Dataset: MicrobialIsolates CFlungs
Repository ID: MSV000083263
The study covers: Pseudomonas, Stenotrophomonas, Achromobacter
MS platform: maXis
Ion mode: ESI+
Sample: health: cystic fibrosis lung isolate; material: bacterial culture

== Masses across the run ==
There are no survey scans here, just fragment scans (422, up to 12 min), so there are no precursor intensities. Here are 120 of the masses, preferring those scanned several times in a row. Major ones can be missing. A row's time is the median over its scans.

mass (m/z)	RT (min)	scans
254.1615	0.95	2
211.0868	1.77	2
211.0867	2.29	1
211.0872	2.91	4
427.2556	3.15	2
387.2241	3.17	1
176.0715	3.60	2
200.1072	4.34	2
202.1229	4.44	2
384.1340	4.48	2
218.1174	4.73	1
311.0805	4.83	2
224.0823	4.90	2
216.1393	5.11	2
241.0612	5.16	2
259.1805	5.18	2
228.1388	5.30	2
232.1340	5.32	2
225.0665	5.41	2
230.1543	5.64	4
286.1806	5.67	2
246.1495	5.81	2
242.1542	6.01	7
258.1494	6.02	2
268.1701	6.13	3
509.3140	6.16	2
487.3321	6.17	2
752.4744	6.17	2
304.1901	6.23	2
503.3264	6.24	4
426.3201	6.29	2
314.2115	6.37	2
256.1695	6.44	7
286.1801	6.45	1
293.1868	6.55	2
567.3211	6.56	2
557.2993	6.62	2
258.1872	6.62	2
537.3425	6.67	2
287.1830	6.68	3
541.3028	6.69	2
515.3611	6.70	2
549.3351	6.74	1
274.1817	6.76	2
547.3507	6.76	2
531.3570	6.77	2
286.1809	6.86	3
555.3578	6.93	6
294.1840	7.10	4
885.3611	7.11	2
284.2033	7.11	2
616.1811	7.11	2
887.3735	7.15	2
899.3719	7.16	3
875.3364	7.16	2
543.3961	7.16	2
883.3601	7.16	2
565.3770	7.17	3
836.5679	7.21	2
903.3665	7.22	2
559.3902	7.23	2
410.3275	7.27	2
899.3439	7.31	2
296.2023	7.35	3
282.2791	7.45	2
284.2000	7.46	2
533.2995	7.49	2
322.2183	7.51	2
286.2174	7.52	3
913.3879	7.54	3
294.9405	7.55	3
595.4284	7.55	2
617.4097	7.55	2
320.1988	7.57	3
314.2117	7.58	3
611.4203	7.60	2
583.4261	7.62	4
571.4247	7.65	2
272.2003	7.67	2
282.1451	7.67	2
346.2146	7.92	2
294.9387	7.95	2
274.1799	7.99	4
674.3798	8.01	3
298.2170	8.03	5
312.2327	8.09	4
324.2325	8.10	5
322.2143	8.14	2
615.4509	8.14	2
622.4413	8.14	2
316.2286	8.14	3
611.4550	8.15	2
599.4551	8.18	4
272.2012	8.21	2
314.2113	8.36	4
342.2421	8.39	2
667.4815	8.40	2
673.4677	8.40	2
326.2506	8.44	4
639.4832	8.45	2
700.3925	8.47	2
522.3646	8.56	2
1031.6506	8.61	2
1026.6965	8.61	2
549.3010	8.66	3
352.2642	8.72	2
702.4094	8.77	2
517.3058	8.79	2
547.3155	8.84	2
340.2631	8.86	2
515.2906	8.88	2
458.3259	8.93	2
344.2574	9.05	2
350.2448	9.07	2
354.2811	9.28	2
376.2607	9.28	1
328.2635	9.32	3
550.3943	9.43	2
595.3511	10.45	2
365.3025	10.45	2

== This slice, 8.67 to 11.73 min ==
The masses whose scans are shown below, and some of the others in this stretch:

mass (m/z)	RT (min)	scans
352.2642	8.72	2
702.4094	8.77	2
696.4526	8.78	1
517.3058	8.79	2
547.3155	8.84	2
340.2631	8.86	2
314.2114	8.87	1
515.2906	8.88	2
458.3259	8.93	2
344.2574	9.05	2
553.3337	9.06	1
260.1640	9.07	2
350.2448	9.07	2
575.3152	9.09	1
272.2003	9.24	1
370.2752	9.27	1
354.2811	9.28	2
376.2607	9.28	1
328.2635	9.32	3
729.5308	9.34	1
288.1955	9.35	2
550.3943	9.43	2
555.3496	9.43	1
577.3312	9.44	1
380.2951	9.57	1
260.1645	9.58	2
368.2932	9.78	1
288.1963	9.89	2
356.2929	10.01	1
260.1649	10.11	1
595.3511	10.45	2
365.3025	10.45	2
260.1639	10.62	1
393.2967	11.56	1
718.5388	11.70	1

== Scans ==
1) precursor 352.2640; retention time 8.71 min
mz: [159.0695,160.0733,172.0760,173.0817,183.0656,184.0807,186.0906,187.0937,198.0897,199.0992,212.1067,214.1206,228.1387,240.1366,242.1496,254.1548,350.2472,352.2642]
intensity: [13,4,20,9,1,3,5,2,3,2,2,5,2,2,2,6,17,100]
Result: [M+H]+ of C24H33NO; a weak lead is 2-pentadeca-6,9-dienyl-1H-quinolin-4-one, CCCCCC=CCC=CCCCCCc1cc(=O)c2ccccc2[nH]1 or something close to it. (p = 0.56). Class: Quinolines and derivatives.
Peak formulas, by exact mass:
172.0760: C11H10NO+ (loss of C13H24)
186.0906: C12H12NO+ (loss of C12H22)
198.0897: C13H12NO+ (loss of C11H22)
212.1067: C14H14NO+ (loss of C10H20)
214.1206: C14H16NO+ (loss of C10H18)
228.1387: C15H18NO+ (loss of C9H16)
240.1366: C16H18NO+ (loss of C8H16)
254.1548: C17H20NO+ (loss of C7H14)
352.2642: precursor

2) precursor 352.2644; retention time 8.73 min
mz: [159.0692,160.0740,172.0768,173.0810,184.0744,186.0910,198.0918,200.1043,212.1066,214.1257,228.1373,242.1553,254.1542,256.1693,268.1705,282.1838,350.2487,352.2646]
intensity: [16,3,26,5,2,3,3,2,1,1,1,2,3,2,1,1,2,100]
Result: [M+H]+ of C24H33NO; a weak lead is 2-pentadeca-6,9-dienyl-1H-quinolin-4-one, CCCCCC=CCC=CCCCCCc1cc(=O)c2ccccc2[nH]1 or something close to it. (p = 0.58). Class: Quinolines and derivatives.
Peak formulas, by exact mass:
172.0768: C11H10NO+ (loss of C13H24)
186.0910: C12H12NO+ (loss of C12H22)
198.0918: C13H12NO+ (loss of C11H22)
212.1066: C14H14NO+ (loss of C10H20)
228.1373: C15H18NO+ (loss of C9H16)
242.1553: C16H20NO+ (loss of C8H14)
254.1542: C17H20NO+ (loss of C7H14)
256.1693: C17H22NO+ (loss of C7H12)
268.1705: C18H22NO+ (loss of C6H12)
282.1838: C19H24NO+ (loss of C5H10)
352.2646: precursor

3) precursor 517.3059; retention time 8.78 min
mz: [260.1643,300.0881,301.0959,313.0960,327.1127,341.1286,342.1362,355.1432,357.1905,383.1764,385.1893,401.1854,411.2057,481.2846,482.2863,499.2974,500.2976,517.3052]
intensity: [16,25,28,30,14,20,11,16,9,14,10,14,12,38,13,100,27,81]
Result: Losses from the precursor: H2O to 499.2974, 2 H2O to 481.2846.

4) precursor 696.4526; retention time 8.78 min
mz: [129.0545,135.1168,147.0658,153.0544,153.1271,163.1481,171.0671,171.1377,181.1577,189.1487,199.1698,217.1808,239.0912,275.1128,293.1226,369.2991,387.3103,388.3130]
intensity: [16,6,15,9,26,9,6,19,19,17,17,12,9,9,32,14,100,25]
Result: [M+NH4]+ of C34H62O13; a weak lead is CCCCCCCCCC(CC(=O)OC(CCCCCCC)CC(=O)O)OC1OC(C)C(O)C(O)C1OC1OC(C)C(O)C(O)C1O or something close to it. (p = 0.52).
Structure candidates for C34H62O13 [M+NH4]+, most likely first:
CCCCCCCCCC(CC(=O)OC(CCCCCCC)CC(=O)O)OC1OC(C)C(O)C(O)C1OC1OC(C)C(O)C(O)C1O (0.06)
CCCCCCCCCC(CC(=O)O)OC(=O)CC(CCCCCCC)OC1OC(C)C(O)C(O)C1OC1OC(C)C(O)C(O)C1O (0.06)
none of these (0.88)
Peak formulas, by exact mass:
129.0545: C6H9O3+
135.1168: C10H15+
147.0658: C6H11O4+
153.0544: C8H9O3+
153.1271: C10H17O+
163.1481: C12H19+
171.0671: C8H11O4+
171.1377: C10H19O2+
181.1577: C12H21O+
189.1487: C10H21O3+
199.1698: C12H23O2+
217.1808: C12H25O3+
239.0912: C12H15O5+
275.1128: C12H19O7+
293.1226: C12H21O8+
369.2991: C22H41O4+
387.3103: C22H43O5+

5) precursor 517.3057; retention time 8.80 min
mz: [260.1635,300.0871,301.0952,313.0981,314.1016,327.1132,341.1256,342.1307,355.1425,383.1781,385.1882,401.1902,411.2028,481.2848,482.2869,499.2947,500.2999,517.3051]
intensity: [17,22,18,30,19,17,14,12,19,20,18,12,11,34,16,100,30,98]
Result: Losses from the precursor: H2O to 499.2947, 2 H2O to 481.2848.

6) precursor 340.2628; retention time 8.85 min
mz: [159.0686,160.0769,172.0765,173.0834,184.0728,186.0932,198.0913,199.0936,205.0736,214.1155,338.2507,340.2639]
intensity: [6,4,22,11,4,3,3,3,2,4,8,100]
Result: Best ion formula, uncertain: C23H34NO+. (p = 0.65). Class: Quinolines and derivatives.
Structure candidates for C23H33NO [M+H]+, most likely first:
1-methyl-8-[(E)-tridec-2-enyl]quinolin-4-one, CCCCCCCCCCC=CCc1cccc2c(=O)ccn(C)c12 (0.22)
none of these (0.78)
Peak formulas, by exact mass:
160.0769: C10H10NO+ (loss of C13H24)
172.0765: C11H10NO+ (loss of C12H24)
186.0932: C12H12NO+ (loss of C11H22)
198.0913: C13H12NO+ (loss of C10H22)
340.2639: precursor

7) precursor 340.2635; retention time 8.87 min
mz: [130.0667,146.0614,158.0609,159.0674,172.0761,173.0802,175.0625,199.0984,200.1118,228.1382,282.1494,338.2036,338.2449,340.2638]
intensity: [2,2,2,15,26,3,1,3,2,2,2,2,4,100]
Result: Ion C23H34NO+, likely [M+H]+ of C23H33NO; structure open. (p = 0.93).
Structure candidates for C23H33NO [M+H]+, most likely first:
CCCCC=CCCCCCCCCc1cc(=O)c2ccccc2[nH]1 (in silico) (0.14)
none of these (0.86)
Peak formulas, by exact mass:
130.0667: C9H8N+
146.0614: C9H8NO+ (loss of C14H26)
158.0609: C10H8NO+ (loss of C13H26)
172.0761: C11H10NO+ (loss of C12H24)
228.1382: C15H18NO+ (loss of C8H16)
340.2638: precursor

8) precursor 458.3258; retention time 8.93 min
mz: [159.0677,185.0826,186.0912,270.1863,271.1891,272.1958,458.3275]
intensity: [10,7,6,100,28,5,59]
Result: Formula candidates: C28H44NO4+ 0.36.

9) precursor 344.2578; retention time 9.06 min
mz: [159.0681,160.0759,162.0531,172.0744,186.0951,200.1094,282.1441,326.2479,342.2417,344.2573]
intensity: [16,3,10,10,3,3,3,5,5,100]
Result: Ion C22H34NO2+, likely [M+H]+ of C22H33NO2; structure open. (p = 0.93). Class: Quinolines and derivatives.
Structure candidates for C22H33NO2 [M+H]+, most likely first:
1-hydroxy-2-tridecylquinolin-4-one, CCCCCCCCCCCCCc1cc(=O)c2ccccc2n1O (0.40)
2-dodecyl-1-hydroxy-3-methylquinolin-4-one, CCCCCCCCCCCCc1c(C)c(=O)c2ccccc2n1O (0.05)
3-dodecyl-1-hydroxy-2-methylquinolin-4-one, CCCCCCCCCCCCc1c(C)n(O)c2ccccc2c1=O (0.04)
none of these (0.51)
Peak formulas, by exact mass:
160.0759: C10H10NO+ (loss of C12H24O)
172.0744: C11H10NO+ (loss of C11H24O)
326.2479: C22H32NO+ (loss of H2O)
344.2573: precursor

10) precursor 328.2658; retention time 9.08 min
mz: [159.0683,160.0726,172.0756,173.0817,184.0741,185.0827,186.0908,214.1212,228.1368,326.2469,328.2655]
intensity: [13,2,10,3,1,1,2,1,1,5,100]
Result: [M+H]+ of C22H33NO; a weak lead is 2-Tridecyl-1H-quinolin-4-one, CCCCCCCCCCCCCc1cc(=O)c2ccccc2[nH]1 or something close to it. (p = 0.64). Class: Quinolines and derivatives.
Peak formulas, by exact mass:
172.0756: C11H10NO+ (loss of C11H24)
186.0908: C12H12NO+ (loss of C10H22)
228.1368: C15H18NO+ (loss of C7H16)
328.2655: precursor

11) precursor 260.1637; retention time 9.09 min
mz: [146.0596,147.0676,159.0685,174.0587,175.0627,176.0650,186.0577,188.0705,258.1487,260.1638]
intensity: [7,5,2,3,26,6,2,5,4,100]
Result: Ion C16H22NO2+, likely [M+H]+ of C16H21NO2; structure open. (p = 0.77).
Structure candidates for C16H21NO2 [M+H]+, most likely first:
2-heptyl-3-hydroxy-4(1H)-Quinolone, CCCCCCCc1nc2ccccc2c(O)c1O (0.13)
none of these (0.87)
Peak formulas, by exact mass:
146.0596: C9H8NO+ (loss of C7H14O)
188.0705: C11H10NO2+ (loss of C5H12)
260.1638: precursor

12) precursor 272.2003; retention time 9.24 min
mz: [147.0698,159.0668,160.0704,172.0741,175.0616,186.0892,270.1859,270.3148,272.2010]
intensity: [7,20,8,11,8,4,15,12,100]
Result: Probably not a sample metabolite as such: calcium adduct ion, CaC14H32O2+. (p = 0.66)

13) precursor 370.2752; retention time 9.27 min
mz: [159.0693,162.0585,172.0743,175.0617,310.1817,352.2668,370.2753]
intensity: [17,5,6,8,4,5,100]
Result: Best ion formula, uncertain: C24H36NO2+. (p = 0.73). Class: Quinolines and derivatives.
Structure candidates for C24H35NO2 [M+H]+, most likely first:
CCCCC=CCCCCCCCCCc1cc(=O)c2ccccc2n1O (in silico) (0.15)
none of these (0.85)
Peak formulas, by exact mass:
172.0743: C11H10NO+ (loss of C13H26O)
352.2668: C24H34NO+ (loss of H2O)
370.2753: precursor

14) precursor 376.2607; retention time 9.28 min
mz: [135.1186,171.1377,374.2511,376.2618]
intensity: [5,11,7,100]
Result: Ion formula C24H35NNaO+; adduct and structure open. This ion alone may not settle the call.

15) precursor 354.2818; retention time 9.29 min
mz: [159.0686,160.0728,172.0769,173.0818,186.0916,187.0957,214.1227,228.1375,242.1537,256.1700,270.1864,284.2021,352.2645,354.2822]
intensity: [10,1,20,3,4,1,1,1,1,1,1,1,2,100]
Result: Ion C24H36NO+, likely [M+H]+ of C24H35NO; structure open. (p = 0.99). Class: Quinolines and derivatives.
Structure candidates for C24H35NO [M+H]+, most likely first:
CCCCCCCCC=CCCCCCc1cc(=O)c2ccccc2[nH]1 (in silico) (0.12)
none of these (0.88)
Peak formulas, by exact mass:
172.0769: C11H10NO+ (loss of C13H26)
186.0916: C12H12NO+ (loss of C12H24)
214.1227: C14H16NO+ (loss of C10H20)
228.1375: C15H18NO+ (loss of C9H18)
256.1700: C17H22NO+ (loss of C7H14)
284.2021: C19H26NO+ (loss of C5H10)
354.2822: precursor

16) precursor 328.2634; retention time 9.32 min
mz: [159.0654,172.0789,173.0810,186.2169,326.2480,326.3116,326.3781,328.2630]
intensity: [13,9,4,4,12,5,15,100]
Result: Ion formula C22H34NO+; adduct and structure open. This scan alone may not settle the call.

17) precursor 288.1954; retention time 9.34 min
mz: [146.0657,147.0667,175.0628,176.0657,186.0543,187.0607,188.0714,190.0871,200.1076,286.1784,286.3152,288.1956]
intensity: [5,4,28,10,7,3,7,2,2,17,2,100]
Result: Ion formula C18H26NO2+; adduct and structure open.

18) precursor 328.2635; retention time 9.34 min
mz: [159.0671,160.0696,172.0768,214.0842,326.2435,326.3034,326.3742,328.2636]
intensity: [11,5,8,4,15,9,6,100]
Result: Ion C22H34NO+, likely [M+H]+ of C22H33NO; structure open.

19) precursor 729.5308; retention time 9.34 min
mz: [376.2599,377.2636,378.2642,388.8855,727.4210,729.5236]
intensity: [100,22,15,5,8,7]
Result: Ion C48H70N2NaO2+, likely [2M+Na]+ of C24H35NO; structure open. (p = 0.90) Class: Quinolines and derivatives. This ion alone may not settle the call.

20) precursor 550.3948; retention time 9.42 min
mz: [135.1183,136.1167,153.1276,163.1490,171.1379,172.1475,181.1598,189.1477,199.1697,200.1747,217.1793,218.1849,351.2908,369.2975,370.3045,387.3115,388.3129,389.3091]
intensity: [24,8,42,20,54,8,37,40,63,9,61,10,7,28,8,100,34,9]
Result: [M+NH4]+ of C28H52O9; a weak lead is CCCCCCCCCCCC(CC(=O)OC(CCCCC)CC(=O)O)OC1OC(C)C(O)C(O)C1O or something close to it. (p = 0.52).
Peak formulas, by exact mass:
135.1183: C10H15+
153.1276: C10H17O+
163.1490: C12H19+
171.1379: C10H19O2+
181.1598: C12H21O+
189.1477: C10H21O3+
199.1697: C12H23O2+
217.1793: C12H25O3+
369.2975: C22H41O4+ (loss of C6H15NO5)
387.3115: C22H43O5+ (loss of C6H13NO4)
389.3091: C25H41O3+

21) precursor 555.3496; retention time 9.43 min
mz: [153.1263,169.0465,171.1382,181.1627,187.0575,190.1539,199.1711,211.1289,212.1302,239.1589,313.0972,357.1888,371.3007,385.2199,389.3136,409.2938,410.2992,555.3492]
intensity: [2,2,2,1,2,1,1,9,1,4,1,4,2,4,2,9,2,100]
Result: Appears at about the same time as scan 20, and together they fit one molecule, C28H52O9, as [M+NH4]+ there and [M+Na]+ here. [M+Na]+ of C28H52O9; a weak lead is CCCCCCCCCCCC(CC(=O)OC(CCCCC)CC(=O)O)OC1OC(C)C(O)C(O)C1O or something close to it. (p = 0.51). Class: Fatty Acyls. This ion alone may not settle the call.
Peak formulas, by exact mass:
169.0465: C6H10NaO4+
171.1382: C10H19O2+
187.0575: C6H12NaO5+
199.1711: C12H23O2+
211.1289: C10H20NaO3+
409.2938: C22H42NaO5+ (loss of C6H10O4)
555.3492: precursor

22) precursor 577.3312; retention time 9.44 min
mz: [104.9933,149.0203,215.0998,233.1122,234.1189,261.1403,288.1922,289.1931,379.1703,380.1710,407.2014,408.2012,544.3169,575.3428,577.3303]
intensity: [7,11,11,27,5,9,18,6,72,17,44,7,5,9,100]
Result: Elutes with scan 20, and the two masses fit one molecule, C28H52O9, as [M+NH4]+ there and [M+2Na-H]+ here. Going by this scan only: No annotation.

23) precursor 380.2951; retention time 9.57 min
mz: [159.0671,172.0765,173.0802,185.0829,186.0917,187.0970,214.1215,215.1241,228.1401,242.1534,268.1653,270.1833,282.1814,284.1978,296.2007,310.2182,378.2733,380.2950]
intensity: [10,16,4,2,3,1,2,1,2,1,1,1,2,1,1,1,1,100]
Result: Best ion formula, uncertain: C26H38NO+. (p = 0.61).
Structure candidates for C26H37NO [M+H]+, most likely first:
CCCCCC=CCC=CCCCCCCCc1cc(=O)c2ccccc2[nH]1 (in silico) (0.19)
none of these (0.81)
Peak formulas, by exact mass:
172.0765: C11H10NO+
186.0917: C12H12NO+ (loss of C14H26)
214.1215: C14H16NO+ (loss of C12H22)
228.1401: C15H18NO+ (loss of C11H20)
242.1534: C16H20NO+ (loss of C10H18)
270.1833: C18H24NO+ (loss of C8H14)
296.2007: C20H26NO+ (loss of C6H12)
310.2182: C21H28NO+ (loss of C5H10)
380.2950: precursor

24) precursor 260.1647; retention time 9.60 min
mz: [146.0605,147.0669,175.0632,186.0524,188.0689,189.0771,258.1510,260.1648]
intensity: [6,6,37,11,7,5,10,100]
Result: Ion C16H22NO2+, likely [M+H]+ of C16H21NO2; structure open. (p = 0.79).
Structure candidates for C16H21NO2 [M+H]+, most likely first:
2-heptyl-3-hydroxy-4(1H)-Quinolone, CCCCCCCc1nc2ccccc2c(O)c1O (0.39)
none of these (0.61)
Peak formulas, by exact mass:
146.0605: C9H8NO+ (loss of C7H14O)
188.0689: C11H10NO2+ (loss of C5H12)
260.1648: precursor

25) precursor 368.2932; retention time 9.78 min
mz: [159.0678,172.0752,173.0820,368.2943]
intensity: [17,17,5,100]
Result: Best ion formula, uncertain: C25H38NO+. (p = 0.78).
Structure candidates for C25H37NO [M+H]+, most likely first:
2-hexadec-7-enylquinolin-8-ol, CCCCCCCCC=CCCCCCCc1ccc2cccc(O)c2n1 (0.12)
1-methyl-2-[(Z)-pentadec-9-enyl]quinolin-4-one, CCCCCC=CCCCCCCCCc1cc(=O)c2ccccc2n1C (0.05)
CC(C)=CCCC(C)CCCC(C)CCc1c(C)[nH]c2ccccc2c1=O (0.04)
none of these (0.79)
Peak formulas, by exact mass:
172.0752: C11H10NO+ (loss of C14H28)
368.2943: precursor

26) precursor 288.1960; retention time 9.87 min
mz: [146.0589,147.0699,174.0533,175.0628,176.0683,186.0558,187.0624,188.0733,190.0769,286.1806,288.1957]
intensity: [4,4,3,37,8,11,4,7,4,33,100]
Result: Ion formula C18H26NO2+; adduct and structure open.

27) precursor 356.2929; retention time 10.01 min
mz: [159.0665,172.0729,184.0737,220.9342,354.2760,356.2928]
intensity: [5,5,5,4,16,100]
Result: Formula candidates: C19H38N3O3+ 0.21.

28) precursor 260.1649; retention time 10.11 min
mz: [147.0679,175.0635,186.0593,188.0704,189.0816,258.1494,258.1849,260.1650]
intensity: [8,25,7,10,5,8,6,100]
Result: Ion C16H22NO2+, likely [M+H]+ of C16H21NO2; structure open. (p = 0.75).
Structure candidates for C16H21NO2 [M+H]+, most likely first:
2-heptyl-3-hydroxy-4(1H)-Quinolone, CCCCCCCc1nc2ccccc2c(O)c1O (0.12)
none of these (0.88)
Peak formulas, by exact mass:
188.0704: C11H10NO2+ (loss of C5H12)
260.1650: precursor

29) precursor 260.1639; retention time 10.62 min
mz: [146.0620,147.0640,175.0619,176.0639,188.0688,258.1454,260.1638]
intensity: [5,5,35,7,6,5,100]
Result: [M+H]+ of 2-heptyl-3-hydroxy-4(1H)-Quinolone (C16H21NO2); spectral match. c12ccccc1[nH]c(CCCCCCC)c(O)c2=O.
Peak formulas, by exact mass:
188.0688: C11H10NO2+ from *CCc1[nH]c2ccccc2c(=O)c1O
260.1638: precursor

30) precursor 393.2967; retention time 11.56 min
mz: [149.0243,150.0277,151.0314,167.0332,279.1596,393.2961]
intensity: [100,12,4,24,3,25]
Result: Ion C22H42NaO4+, likely [M+Na]+ of C22H42O4; structure open.

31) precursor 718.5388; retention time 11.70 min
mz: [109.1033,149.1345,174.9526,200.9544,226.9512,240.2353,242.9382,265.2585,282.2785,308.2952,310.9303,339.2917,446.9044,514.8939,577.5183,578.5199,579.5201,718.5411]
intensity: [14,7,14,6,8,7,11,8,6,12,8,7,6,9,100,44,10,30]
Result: [M+H]+ of PE 34:1, C39H76NO8P (rule-based lipid annotation).
Peak formulas, by exact mass:
282.2785: C18H36NO+
308.2952: C20H38NO+
339.2917: C21H39O3+
577.5183: C37H69O4+ (loss of C2H8NO4P)
718.5411: precursor

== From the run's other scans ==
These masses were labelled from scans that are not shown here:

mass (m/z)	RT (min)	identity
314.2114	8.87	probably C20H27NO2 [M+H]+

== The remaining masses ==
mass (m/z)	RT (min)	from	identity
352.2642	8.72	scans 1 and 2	tentatively 2-pentadeca-6,9-dienyl-1H-quinolin-4-one or an isomer, C24H33NO [M+H]+
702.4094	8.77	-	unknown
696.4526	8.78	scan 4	tentatively CCCCCCCCCC(CC(=O)OC(CCCCCCC)CC(=O)O)OC1OC(C)C(O)C(O)C1OC1OC(C)C(O)C(O)C1O or an isomer, C34H62O13 [M+NH4]+
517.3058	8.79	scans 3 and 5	unknown
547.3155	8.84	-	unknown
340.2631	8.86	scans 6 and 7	probably C23H33NO [M+H]+
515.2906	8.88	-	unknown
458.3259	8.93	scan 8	unknown
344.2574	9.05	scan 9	probably C22H33NO2 [M+H]+
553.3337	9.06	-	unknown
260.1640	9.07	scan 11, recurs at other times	probably C16H21NO2 [M+H]+ (perhaps background, or a peak's tail)
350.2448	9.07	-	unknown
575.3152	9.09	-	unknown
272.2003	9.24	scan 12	probably a calcium adduct ion
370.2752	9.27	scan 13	tentatively C24H36NO2+
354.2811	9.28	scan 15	probably C24H35NO [M+H]+
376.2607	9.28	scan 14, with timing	probably [M+Na]+ of the molecule that gives 354.2811 (C24H35NO)
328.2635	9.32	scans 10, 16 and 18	tentatively 2-Tridecyl-1H-quinolin-4-one or an isomer, C22H33NO [M+H]+
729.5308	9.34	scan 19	probably C24H35NO [2M+Na]+
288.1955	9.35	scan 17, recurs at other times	probably C18H26NO2+ (perhaps background, or a peak's tail)
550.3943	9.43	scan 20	tentatively CCCCCCCCCCCC(CC(=O)OC(CCCCC)CC(=O)O)OC1OC(C)C(O)C(O)C1O or an isomer, C28H52O9 [M+NH4]+
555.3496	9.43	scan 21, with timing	probably [M+Na]+ of the molecule that gives 550.3943 (C28H52O9)
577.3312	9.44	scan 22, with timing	probably [M+2Na-H]+ of the molecule that gives 550.3943 (C28H52O9)
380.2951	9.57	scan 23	tentatively C26H38NO+
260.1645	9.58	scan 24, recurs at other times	probably C16H21NO2 [M+H]+ (perhaps background, or a peak's tail)
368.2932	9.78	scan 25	tentatively C25H38NO+
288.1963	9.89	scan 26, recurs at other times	probably C18H26NO2+ (perhaps background, or a peak's tail)
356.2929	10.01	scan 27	unknown
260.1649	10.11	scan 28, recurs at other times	probably C16H21NO2 [M+H]+ (perhaps background, or a peak's tail)
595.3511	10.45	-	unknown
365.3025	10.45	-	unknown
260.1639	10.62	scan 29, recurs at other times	putatively 2-heptyl-3-hydroxy-4(1H)-Quinolone, C16H21NO2 [M+H]+ (perhaps background, or a peak's tail)
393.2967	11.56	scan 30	probably C22H42O4 [M+Na]+
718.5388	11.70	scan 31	PE 34:1, C39H76NO8P [M+H]+

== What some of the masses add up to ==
- At 9.28 min, 2 masses probably come from one molecule, C24H35NO: 354.2811 [M+H]+ and 376.2607 [M+Na]+.
- At 9.43 min, 3 masses probably come from one molecule, tentatively CCCCCCCCCCCC(CC(=O)OC(CCCCC)CC(=O)O)OC1OC(C)C(O)C(O)C1O or an isomer (C28H52O9): 550.3943 [M+NH4]+, 555.3496 [M+Na]+ and 577.3312 [M+2Na-H]+.